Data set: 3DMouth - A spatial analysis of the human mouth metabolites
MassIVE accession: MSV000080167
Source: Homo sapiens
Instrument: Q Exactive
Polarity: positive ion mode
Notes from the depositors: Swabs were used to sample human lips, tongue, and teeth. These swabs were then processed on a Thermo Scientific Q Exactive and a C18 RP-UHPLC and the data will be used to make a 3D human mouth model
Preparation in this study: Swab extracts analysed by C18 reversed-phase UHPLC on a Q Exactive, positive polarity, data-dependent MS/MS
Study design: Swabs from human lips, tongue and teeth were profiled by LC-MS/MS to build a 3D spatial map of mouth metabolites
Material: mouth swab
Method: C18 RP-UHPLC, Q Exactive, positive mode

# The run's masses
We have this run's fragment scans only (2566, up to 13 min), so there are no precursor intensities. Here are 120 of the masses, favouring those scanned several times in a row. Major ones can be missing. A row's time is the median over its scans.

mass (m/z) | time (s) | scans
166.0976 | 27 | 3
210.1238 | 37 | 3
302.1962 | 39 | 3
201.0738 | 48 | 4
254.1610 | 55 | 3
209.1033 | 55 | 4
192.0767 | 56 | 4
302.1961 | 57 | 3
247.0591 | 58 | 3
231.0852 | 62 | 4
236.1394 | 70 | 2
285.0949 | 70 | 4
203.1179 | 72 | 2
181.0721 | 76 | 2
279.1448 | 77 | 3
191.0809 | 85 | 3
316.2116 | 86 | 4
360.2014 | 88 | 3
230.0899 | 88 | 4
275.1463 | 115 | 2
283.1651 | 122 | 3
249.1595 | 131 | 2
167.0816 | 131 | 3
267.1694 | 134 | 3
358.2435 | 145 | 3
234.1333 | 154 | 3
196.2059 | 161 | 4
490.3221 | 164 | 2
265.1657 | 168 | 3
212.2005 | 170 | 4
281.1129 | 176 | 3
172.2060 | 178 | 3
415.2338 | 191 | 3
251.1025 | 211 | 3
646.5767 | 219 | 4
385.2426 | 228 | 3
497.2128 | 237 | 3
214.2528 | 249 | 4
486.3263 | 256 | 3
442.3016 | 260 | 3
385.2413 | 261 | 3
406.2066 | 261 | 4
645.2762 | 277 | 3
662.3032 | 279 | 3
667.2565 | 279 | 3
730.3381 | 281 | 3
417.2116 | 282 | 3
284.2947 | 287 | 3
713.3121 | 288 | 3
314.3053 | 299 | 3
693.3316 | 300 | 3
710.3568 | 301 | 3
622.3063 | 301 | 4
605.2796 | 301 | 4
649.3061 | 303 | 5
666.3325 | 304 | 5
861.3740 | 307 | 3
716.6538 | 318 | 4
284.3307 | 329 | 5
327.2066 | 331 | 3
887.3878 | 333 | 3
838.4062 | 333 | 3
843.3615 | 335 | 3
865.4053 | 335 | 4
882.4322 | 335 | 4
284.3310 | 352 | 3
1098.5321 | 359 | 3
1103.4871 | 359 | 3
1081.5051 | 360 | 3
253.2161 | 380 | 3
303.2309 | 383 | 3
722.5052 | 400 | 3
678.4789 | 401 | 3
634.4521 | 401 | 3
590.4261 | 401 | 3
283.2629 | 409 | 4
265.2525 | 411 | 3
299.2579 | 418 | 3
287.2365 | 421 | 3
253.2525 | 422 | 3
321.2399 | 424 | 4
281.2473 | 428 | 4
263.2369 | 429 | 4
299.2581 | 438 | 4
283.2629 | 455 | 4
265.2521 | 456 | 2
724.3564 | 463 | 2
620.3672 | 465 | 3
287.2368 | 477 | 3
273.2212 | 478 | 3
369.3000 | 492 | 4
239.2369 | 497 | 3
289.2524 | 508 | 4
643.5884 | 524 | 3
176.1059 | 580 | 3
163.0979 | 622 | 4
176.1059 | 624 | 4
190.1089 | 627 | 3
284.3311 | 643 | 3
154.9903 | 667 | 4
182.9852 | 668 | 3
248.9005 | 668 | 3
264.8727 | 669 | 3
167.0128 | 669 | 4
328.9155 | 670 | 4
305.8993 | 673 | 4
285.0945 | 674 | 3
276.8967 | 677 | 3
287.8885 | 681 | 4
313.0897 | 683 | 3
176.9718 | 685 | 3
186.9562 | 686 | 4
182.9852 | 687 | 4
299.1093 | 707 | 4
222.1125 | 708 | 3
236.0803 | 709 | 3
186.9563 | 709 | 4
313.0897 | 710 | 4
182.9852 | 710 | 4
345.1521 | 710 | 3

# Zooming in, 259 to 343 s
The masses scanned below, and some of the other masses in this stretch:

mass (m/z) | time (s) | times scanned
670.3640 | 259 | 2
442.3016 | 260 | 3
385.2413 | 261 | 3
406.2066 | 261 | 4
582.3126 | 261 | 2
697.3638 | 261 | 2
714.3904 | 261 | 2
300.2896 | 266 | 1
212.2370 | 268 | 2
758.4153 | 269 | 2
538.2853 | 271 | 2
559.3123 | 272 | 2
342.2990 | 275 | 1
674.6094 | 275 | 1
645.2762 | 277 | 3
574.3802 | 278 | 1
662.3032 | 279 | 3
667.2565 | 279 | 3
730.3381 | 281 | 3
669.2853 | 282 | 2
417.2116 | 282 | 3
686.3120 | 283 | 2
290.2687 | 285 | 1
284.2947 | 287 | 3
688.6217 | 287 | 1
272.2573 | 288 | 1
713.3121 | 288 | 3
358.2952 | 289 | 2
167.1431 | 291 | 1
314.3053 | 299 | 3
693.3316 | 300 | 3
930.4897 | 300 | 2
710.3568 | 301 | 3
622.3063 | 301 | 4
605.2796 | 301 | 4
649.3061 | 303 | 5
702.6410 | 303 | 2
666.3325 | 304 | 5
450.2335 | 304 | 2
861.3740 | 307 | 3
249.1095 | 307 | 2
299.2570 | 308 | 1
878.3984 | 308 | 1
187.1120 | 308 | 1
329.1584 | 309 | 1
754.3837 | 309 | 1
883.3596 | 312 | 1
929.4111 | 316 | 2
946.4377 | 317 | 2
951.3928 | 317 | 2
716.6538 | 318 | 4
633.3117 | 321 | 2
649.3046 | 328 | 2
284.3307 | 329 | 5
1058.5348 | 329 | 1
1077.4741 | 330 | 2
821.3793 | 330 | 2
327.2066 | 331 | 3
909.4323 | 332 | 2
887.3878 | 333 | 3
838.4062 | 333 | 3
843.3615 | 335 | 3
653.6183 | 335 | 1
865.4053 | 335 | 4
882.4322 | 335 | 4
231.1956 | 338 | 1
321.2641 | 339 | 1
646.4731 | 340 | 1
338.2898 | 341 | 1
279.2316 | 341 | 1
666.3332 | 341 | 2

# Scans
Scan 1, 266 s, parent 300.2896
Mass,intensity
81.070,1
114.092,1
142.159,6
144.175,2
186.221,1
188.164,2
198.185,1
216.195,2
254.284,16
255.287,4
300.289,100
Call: Ion C18H38NO2+, likely [M+H]+ of C18H37NO2; structure open.
Peaks: 81.070 C6H9+; 114.092 C6H12NO+; 142.159 C9H20N+; 144.175 C9H22N+; 186.221 C12H28N+; 188.164 C10H22NO2+; 198.185 C12H24NO+; 216.195 C12H26NO2+ (C6H12 lost); 254.284 C17H36N+ (CH2O2 lost); 300.289 precursor

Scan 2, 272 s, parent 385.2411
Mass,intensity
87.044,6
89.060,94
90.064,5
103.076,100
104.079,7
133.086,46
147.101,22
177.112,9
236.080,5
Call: [M+H]+ of C17H36O9; best candidate, uncertain: COCCOCCOCCOCCOCCOCCOCCOCCO. Class: Organooxygen compounds.
Chance of each structure for C17H36O9 [M+H]+: COCCOCCOCCOCCOCCOCCOCCOCCO (53%); none of these (47%)
Peaks: 87.044 C4H7O2+; 89.060 C4H9O2+; 103.076 C5H11O2+; 133.086 C6H13O3+; 147.101 C7H15O3+; 177.112 C8H17O4+

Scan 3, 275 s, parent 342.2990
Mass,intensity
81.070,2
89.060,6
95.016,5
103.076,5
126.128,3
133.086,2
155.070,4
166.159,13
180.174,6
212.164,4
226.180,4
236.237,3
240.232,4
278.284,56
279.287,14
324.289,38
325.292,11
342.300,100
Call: Ion C20H40NO3+, likely [M+H]+ of C20H39NO3; structure open.
Peaks: 81.070 C6H9+; 103.076 C5H11O2+; 126.128 C8H16N+; 166.159 C11H20N+; 180.174 C12H22N+; 212.164 C12H22NO2+; 226.180 C13H24NO2+; 236.237 C16H30N+; 240.232 C15H30NO+; 278.284 C19H36N+ (CH2O2 + H2O lost); 324.289 C20H38NO2+ (H2O lost); 342.300 precursor

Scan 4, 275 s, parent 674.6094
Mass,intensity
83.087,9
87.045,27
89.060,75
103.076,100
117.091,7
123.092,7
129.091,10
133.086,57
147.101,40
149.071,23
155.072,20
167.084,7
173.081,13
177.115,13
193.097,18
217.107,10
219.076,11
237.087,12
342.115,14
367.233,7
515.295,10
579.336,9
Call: Fragments with one fitting formula: 123.092 C7H11N2+, 103.076 C5H11O2+, 89.060 C4H9O2+, 87.045 C4H7O2+. Often a marker: 89.060 (polyethylene glycol unit); isomers are possible.

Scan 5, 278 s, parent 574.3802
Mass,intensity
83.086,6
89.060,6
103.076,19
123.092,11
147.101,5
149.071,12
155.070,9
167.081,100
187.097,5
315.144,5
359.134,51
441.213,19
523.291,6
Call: Ion C26H56NO12+, likely [M+NH4]+ of C26H52O12; structure open. Some main peaks are unassigned, so the spectrum may be mixed.

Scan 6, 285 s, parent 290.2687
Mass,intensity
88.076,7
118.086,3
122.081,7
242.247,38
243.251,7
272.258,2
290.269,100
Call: Ion C16H36NO3+, likely [M+H]+ of C16H35NO3; structure open. Class: Organonitrogen compounds.
Chance of each structure for C16H35NO3 [M+H]+: N,N-bis(2-hydroxyethyl)dodecan-1-amine oxide, CCCCCCCCCCCC[N+]([O-])(CCO)CCO (46%); none of these (54%)
Peaks: 88.076 C4H10NO+; 118.086 C5H12NO2+; 122.081 C4H12NO3+; 242.247 C15H32NO+ (CH4O2 lost); 272.258 C16H34NO2+ (H2O lost); 290.269 precursor

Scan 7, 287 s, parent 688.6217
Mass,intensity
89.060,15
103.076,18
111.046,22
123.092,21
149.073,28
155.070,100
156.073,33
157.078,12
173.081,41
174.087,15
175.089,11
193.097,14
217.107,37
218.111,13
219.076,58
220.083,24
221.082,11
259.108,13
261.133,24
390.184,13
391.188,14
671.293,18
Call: Fragments with one fitting formula: 123.092 C7H11N2+, 103.076 C5H11O2+, 89.060 C4H9O2+. Often a marker: 89.060 (polyethylene glycol unit); isomers are possible.

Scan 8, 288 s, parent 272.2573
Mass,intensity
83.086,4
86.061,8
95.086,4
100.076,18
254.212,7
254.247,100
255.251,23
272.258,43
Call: Ion C16H34NO2+, likely [M+H]+ of C16H33NO2; structure open.
Chance of each structure for C16H33NO2 [M+H]+: CCCCCCCCCCCCN1CCOC(O)C1 (in silico) (11%); none of these (89%)
Peaks: 83.086 C6H11+; 86.061 C4H8NO+; 95.086 C7H11+; 100.076 C5H10NO+; 254.247 C16H32NO+ (H2O lost); 272.258 precursor

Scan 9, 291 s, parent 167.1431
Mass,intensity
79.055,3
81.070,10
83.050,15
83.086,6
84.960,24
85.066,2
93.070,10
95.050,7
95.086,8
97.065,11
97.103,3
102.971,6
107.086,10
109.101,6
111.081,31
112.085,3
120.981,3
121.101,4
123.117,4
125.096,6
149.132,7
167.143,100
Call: The ion is C11H19O+.
Chance of each structure for C11H18O [M+H]+: 2,4-Undecadienal, CCCCCCC=CC=CC=O (21%); undeca-1,4-dien-3-one, C=CC(=O)C=CCCCCCC (8%); none of these (71%)
Peaks: 79.055 C6H7+ (C5H12O lost); 81.070 C6H9+ (C5H10O lost); 83.050 C5H7O+ (C6H12 lost); 83.086 C6H11+ (C5H8O lost); 93.070 C7H9+ (C4H10O lost); 95.050 C6H7O+ (C5H12 lost); 95.086 C7H11+ (C4H8O lost); 97.065 C6H9O+ (C5H10 lost); 107.086 C8H11+ (C3H8O lost); 109.101 C8H13+ (C3H6O lost); 111.081 C7H11O+ (C4H8 lost); 121.101 C9H13+ (C2H6O lost); 123.117 C9H15+ (C2H4O lost); 125.096 C8H13O+ (C3H6 lost); 149.132 C11H17+ (H2O lost); 167.143 precursor

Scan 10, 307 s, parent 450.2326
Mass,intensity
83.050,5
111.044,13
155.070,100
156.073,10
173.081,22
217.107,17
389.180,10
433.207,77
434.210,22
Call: [M+NH4]+ of C20H32O10, probably 1,4,7,14,17,20-hexaoxacyclohexacosane-8,13,21,26-tetrone, O=C1CCCCC(=O)OCCOCCOC(=O)CCCCC(=O)OCCOCCO1. Class: Carboxylic acids and derivatives.
Chance of each structure for C20H32O10 [M+NH4]+: 1,4,7,14,17,20-hexaoxacyclohexacosane-8,13,21,26-tetrone, O=C1CCCCC(=O)OCCOCCOC(=O)CCCCC(=O)OCCOCCO1 (74%); none of these (26%)
Peaks: 83.050 C5H7O+; 111.044 C6H7O2+; 173.081 C8H13O4+; 217.107 C10H17O5+; 389.180 C18H29O9+ (C2H7NO lost); 433.207 C20H33O10+ (NH3 lost)

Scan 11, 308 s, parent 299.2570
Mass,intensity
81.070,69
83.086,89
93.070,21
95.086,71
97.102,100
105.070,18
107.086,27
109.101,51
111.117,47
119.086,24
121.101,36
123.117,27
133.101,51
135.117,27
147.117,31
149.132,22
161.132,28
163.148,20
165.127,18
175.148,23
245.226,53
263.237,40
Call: Ion C18H35O3+, likely [M+H]+ of C18H34O3; structure open.
Chance of each structure for C18H34O3 [M+H]+: FA 18:1+1O, CCCCCCCCC1OC1CCCCCCCC(=O)O (31%); 10-Oxooctadecanoic acid, CCCCCCCCC(=O)CCCCCCCCC(=O)O (5%); 12-Oxooctadecanoic acid, CCCCCCC(=O)CCCCCCCCCCC(=O)O (4%); none of these (60%)
Peaks: 81.070 C6H9+; 83.086 C6H11+; 93.070 C7H9+; 95.086 C7H11+; 97.102 C7H13+; 105.070 C8H9+; 107.086 C8H11+; 109.101 C8H13+; 111.117 C8H15+; 119.086 C9H11+; 121.101 C9H13+; 123.117 C9H15+; 133.101 C10H13+; 135.117 C10H15+; 147.117 C11H15+; 149.132 C11H17+; 161.132 C12H17+; 163.148 C12H19+; 245.226 C18H29+ (3 H2O lost); 263.237 C18H31O+ (2 H2O lost)

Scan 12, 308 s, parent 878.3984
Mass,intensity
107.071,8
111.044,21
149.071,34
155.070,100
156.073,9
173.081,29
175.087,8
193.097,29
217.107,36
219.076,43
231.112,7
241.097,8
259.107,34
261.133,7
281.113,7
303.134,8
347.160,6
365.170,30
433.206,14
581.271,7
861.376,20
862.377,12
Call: Best ion formula, uncertain: C41H60N5O16+.
Peaks: 107.071 C4H11O3+; 111.044 C6H7O2+; 149.071 C8H9N2O+; 173.081 C8H13O4+; 193.097 C10H13N2O2+; 217.107 C10H17O5+; 219.076 C11H11N2O3+; 231.112 C13H15N2O2+; 241.097 C14H13N2O2+; 259.107 C14H15N2O3+; 261.133 C12H21O6+; 281.113 C13H17N2O5+; 303.134 C16H19N2O4+; 347.160 C18H23N2O5+; 581.271 C28H41N2O11+; 861.376 C41H57N4O16+ (NH3 lost); 862.377 C40H56N5O16+ (CH4 lost)

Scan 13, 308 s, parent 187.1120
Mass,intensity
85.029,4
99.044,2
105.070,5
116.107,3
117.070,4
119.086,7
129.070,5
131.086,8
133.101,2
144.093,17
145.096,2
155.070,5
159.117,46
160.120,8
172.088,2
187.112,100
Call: Best ion formula, uncertain: C13H15O+.
Peaks: 105.070 C8H9+ (C5H6O lost); 117.070 C9H9+ (C4H6O lost); 119.086 C9H11+ (C4H4O lost); 129.070 C10H9+ (C3H6O lost); 131.086 C10H11+ (C3H4O lost); 133.101 C10H13+ (C3H2O lost); 144.093 C11H12+•; 159.117 C12H15+ (CO lost); 187.112 precursor

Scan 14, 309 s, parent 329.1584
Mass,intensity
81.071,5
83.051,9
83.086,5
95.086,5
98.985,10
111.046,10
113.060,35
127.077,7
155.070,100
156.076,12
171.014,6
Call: Best ion formula, uncertain: C16H25O7+. This spectrum alone may not be enough to confirm it.
Chance of each structure for C16H24O7 [M+H]+: Rhododendrin, CC(CCc1ccc(O)cc1)OC1OC(CO)C(O)C(O)C1O (20%); CC(O)CCc1ccc(OC2OC(CO)C(O)C(O)C2O)cc1 (5%); none of these (75%)
Peaks: 83.086 C6H11+; 95.086 C7H11+; 113.060 C6H9O2+

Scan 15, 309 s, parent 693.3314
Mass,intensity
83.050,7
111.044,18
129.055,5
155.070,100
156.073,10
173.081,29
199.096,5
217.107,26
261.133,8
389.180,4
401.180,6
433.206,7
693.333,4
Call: Ion C32H53O16+, likely [M+H]+ of C32H52O16; structure open.
Peaks: 83.050 C5H7O+; 111.044 C6H7O2+; 129.055 C6H9O3+; 173.081 C8H13O4+; 199.096 C10H15O4+; 217.107 C10H17O5+; 261.133 C12H21O6+; 389.180 C18H29O9+; 401.180 C19H29O9+; 433.206 C20H33O10+; 693.333 precursor

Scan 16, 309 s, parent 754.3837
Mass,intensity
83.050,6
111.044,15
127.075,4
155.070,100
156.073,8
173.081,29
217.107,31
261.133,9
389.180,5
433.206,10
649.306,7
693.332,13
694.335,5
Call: Ion C34H60NO17+, likely [M+NH4]+ of C34H56O17; structure open.
Peaks: 83.050 C5H7O+; 111.044 C6H7O2+; 127.075 C7H11O2+; 173.081 C8H13O4+; 217.107 C10H17O5+; 261.133 C12H21O6+; 389.180 C18H29O9+; 433.206 C20H33O10+; 649.306 C30H49O15+; 693.332 C32H53O16+ (C2H7NO lost)

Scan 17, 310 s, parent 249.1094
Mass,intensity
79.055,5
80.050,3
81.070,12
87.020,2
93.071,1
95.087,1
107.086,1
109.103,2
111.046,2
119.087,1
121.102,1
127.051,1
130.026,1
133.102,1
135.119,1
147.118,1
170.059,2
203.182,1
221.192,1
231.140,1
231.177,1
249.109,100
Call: Best ion formula, uncertain: C12H18NaO4+.
Peaks: 79.055 C6H7+; 81.070 C6H9+; 95.087 C7H11+; 107.086 C8H11+; 119.087 C9H11+; 121.102 C9H13+; 133.102 C10H13+; 249.109 precursor

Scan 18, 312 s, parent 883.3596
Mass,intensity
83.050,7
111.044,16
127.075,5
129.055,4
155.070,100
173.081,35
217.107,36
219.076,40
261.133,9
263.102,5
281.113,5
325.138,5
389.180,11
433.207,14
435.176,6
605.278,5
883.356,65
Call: Fragments with one fitting formula: 111.044 C6H7O2+, 83.050 C5H7O+.

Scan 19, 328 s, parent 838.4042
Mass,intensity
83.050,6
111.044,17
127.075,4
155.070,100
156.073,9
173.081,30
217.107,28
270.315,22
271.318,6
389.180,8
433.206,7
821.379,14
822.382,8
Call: The ion is C38H64NO19+.
Peaks: 83.050 C5H7O+; 111.044 C6H7O2+; 127.075 C7H11O2+; 173.081 C8H13O4+; 217.107 C10H17O5+; 270.315 C18H40N+; 389.180 C18H29O9+; 433.206 C20H33O10+; 821.379 C38H61O19+ (NH3 lost)

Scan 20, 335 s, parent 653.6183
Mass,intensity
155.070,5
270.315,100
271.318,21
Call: Tentative formulas, best first: C40H81N2O4+, score 0.82.

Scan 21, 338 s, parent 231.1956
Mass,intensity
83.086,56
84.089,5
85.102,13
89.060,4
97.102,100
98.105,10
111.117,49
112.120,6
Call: Ion C13H27O3+, likely [M+H]+ of C13H26O3; structure open.
Chance of each structure for C13H26O3 [M+H]+: 2-hydroxydodecyl formate, CCCCCCCCCCC(O)COC=O (10%); Tridecanoic acid, 2-hydroxy-, (2R)-, CCCCCCCCCCCC(O)C(=O)O (3%); none of these (87%)
Peaks: 83.086 C6H11+; 85.102 C6H13+; 97.102 C7H13+; 111.117 C8H15+

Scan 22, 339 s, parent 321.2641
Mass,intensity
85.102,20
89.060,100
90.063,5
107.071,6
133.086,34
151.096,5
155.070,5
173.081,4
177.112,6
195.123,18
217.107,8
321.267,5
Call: Ion C17H37O5+, likely [M+H]+ of C17H36O5; structure open. Class: Organooxygen compounds.
Chance of each structure for C17H36O5 [M+H]+: 2-[2-[2-(2-nonoxyethoxy)ethoxy]ethoxy]ethanol, CCCCCCCCCOCCOCCOCCOCCO (49%); 2-[2-[2-[2-(7-methyloctoxy)ethoxy]ethoxy]ethoxy]ethanol, CC(C)CCCCCCOCCOCCOCCOCCO (4%); 2-[2-[2-[2-(2-methyloctoxy)ethoxy]ethoxy]ethoxy]ethanol, CCCCCCC(C)COCCOCCOCCOCCO (4%); 2-[2-[2-[2-(3-methyloctoxy)ethoxy]ethoxy]ethoxy]ethanol, CCCCCC(C)CCOCCOCCOCCOCCO (4%); 2-[2-[2-[2-(6-methyloctoxy)ethoxy]ethoxy]ethoxy]ethanol, CCC(C)CCCCCOCCOCCOCCOCCO (3%); none of these (36%)
Peaks: 85.102 C6H13+; 107.071 C4H11O3+; 151.096 C6H15O4+; 195.123 C8H19O5+; 321.267 precursor

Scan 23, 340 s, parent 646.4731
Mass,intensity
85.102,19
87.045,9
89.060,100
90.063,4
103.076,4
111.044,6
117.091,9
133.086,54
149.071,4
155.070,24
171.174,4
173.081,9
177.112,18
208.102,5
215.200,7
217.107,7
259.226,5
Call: Ion C31H68NO12+, likely [M+NH4]+ of C31H64O12; structure open. Class: Organooxygen compounds.
Chance of each structure for C31H64O12 [M+NH4]+: CCCCCCCCCOCCOCCOCCOCCOCCOCCOCCOCCOCCOCCOCCO (45%); none of these (55%)
Peaks: 85.102 C6H13+; 87.045 C4H7O2+; 89.060 C4H9O2+; 103.076 C5H11O2+; 111.044 C6H7O2+; 117.091 C6H13O2+; 133.086 C6H13O3+; 171.174 C11H23O+; 173.081 C8H13O4+; 177.112 C8H17O4+; 215.200 C13H27O2+; 217.107 C10H17O5+; 259.226 C15H31O3+

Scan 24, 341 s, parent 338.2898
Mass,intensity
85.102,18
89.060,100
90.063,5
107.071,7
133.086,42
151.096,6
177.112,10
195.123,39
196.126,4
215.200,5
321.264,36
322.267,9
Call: Appears at about the same time as scan 22, and together they fit one molecule, C17H36O5, as [M+H]+ there and [M+NH4]+ here. That would make the ion C17H40NO5+.
Chance of each structure for C17H36O5 [M+NH4]+: 2-[2-[2-(2-nonoxyethoxy)ethoxy]ethoxy]ethanol, CCCCCCCCCOCCOCCOCCOCCO (34%); 2-[2-[2-[2-(7-methyloctoxy)ethoxy]ethoxy]ethoxy]ethanol, CC(C)CCCCCCOCCOCCOCCOCCO (6%); none of these (60%)
Peaks: 85.102 C6H13+; 107.071 C4H11O3+; 151.096 C6H15O4+; 195.123 C8H19O5+; 321.264 C17H37O5+ (NH3 lost)

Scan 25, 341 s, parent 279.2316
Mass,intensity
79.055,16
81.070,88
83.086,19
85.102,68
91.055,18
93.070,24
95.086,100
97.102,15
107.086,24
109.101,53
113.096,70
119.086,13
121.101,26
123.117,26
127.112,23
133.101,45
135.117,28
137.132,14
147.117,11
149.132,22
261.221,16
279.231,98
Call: The ion is C18H31O2+.
Peaks: 79.055 C6H7+; 81.070 C6H9+; 83.086 C6H11+; 85.102 C6H13+; 91.055 C7H7+; 93.070 C7H9+; 95.086 C7H11+; 97.102 C7H13+; 107.086 C8H11+; 109.101 C8H13+; 113.096 C7H13O+; 119.086 C9H11+; 121.101 C9H13+; 123.117 C9H15+; 127.112 C8H15O+; 133.101 C10H13+; 135.117 C10H15+; 137.132 C10H17+; 147.117 C11H15+; 149.132 C11H17+; 261.221 C18H29O+ (H2O lost); 279.231 precursor

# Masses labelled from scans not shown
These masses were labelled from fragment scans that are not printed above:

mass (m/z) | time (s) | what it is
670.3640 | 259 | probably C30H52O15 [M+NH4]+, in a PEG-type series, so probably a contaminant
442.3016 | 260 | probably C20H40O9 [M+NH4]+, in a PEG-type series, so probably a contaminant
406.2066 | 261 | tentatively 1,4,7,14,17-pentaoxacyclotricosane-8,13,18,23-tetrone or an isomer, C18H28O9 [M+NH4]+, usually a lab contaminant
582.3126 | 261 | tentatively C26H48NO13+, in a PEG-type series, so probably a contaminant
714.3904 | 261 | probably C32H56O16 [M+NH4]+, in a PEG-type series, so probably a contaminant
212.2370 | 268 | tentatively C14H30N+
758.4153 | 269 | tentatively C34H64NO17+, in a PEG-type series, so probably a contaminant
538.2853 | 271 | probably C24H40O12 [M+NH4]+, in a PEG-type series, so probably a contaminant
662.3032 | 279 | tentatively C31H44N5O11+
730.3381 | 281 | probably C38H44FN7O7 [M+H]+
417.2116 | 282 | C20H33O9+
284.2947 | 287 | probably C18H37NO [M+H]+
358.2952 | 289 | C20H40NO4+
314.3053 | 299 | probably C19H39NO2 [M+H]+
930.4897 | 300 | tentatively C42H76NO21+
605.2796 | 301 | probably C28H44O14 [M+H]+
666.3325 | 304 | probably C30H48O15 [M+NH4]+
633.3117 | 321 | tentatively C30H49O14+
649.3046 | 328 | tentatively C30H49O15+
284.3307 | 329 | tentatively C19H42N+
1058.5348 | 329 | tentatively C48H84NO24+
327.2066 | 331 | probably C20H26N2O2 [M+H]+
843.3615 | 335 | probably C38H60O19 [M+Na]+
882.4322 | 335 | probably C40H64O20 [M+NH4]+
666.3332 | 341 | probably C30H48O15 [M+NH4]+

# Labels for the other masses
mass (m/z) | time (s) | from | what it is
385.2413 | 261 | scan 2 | tentatively COCCOCCOCCOCCOCCOCCOCCOCCO, C17H36O9 [M+H]+, usually a lab contaminant
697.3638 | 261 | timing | probably [M+H]+ of the molecule that gives 714.3904 (C32H56O16), in a PEG-type series, so probably a contaminant
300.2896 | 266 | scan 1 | probably C18H37NO2 [M+H]+
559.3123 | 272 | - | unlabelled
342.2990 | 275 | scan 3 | probably C20H39NO3 [M+H]+
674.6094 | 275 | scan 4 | unlabelled
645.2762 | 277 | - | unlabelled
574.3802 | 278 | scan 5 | probably C26H52O12 [M+NH4]+ (the spectrum may be mixed), in a PEG-type series, so probably a contaminant
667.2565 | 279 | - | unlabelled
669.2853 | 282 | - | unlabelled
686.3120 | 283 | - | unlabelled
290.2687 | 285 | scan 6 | probably C16H35NO3 [M+H]+
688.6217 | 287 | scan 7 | unlabelled
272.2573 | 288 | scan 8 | probably C16H33NO2 [M+H]+
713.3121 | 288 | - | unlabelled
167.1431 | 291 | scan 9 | C11H19O+
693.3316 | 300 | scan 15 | probably C32H52O16 [M+H]+
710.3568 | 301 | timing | probably [M+NH4]+ of the molecule that gives 693.3316 (C32H52O16)
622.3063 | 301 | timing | probably [M+NH4]+ of the molecule that gives 605.2796 (C28H44O14)
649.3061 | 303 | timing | probably [M+H]+ of the molecule that gives 666.3325 (C30H48O15)
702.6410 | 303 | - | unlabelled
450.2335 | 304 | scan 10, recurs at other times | likely 1,4,7,14,17,20-hexaoxacyclohexacosane-8,13,21,26-tetrone, C20H32O10 [M+NH4]+, usually a lab contaminant (perhaps background, or a peak's tail)
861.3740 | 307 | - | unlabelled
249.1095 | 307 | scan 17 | tentatively C12H18NaO4+
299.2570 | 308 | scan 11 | probably C18H34O3 [M+H]+
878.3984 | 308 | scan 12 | tentatively C41H60N5O16+
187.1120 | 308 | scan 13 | tentatively C13H15O+
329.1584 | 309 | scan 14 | tentatively C16H25O7+
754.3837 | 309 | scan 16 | probably C34H56O17 [M+NH4]+
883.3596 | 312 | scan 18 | unlabelled
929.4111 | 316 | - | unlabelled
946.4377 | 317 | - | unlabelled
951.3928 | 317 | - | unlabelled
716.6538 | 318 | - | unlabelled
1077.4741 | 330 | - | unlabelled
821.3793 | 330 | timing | probably [M+H]+ of the molecule that gives 843.3615 (C38H60O19)
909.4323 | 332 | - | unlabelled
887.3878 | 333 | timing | probably [M+Na]+ of the molecule that gives 882.4322 (C40H64O20)
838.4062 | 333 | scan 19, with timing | probably [M+NH4]+ of the molecule that gives 843.3615 (C38H60O19)
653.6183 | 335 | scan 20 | unlabelled
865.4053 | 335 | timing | probably [M+H]+ of the molecule that gives 882.4322 (C40H64O20)
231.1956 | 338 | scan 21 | probably C13H26O3 [M+H]+
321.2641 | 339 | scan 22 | probably C17H36O5 [M+H]+
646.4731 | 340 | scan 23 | probably C31H64O12 [M+NH4]+
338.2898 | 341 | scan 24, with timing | probably [M+NH4]+ of the molecule that gives 321.2641 (C17H36O5)
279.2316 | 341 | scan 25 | C18H31O2+

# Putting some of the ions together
- At 261 s, 2 masses probably come from one molecule, C32H56O16, in a PEG-type series, so probably a contaminant: 714.3904 [M+NH4]+ and 697.3638 [M+H]+.
- At 300 s, 2 masses probably come from one molecule, C32H52O16: 693.3316 [M+H]+ and 710.3568 [M+NH4]+.
- At 301 s, 2 masses probably come from one molecule, C28H44O14: 605.2796 [M+H]+ and 622.3063 [M+NH4]+.
- At 304 s, 2 masses probably come from one molecule, C30H48O15: 666.3325 [M+NH4]+ and 649.3061 [M+H]+.
- At 335 s, 3 masses probably come from one molecule, C38H60O19: 843.3615 [M+Na]+, 821.3793 [M+H]+ and 838.4062 [M+NH4]+.
- At 335 s, 3 masses probably come from one molecule, C40H64O20: 882.4322 [M+NH4]+, 865.4053 [M+H]+ and 887.3878 [M+Na]+.
- At 339 s, 2 masses probably come from one molecule, C17H36O5: 321.2641 [M+H]+ and 338.2898 [M+NH4]+.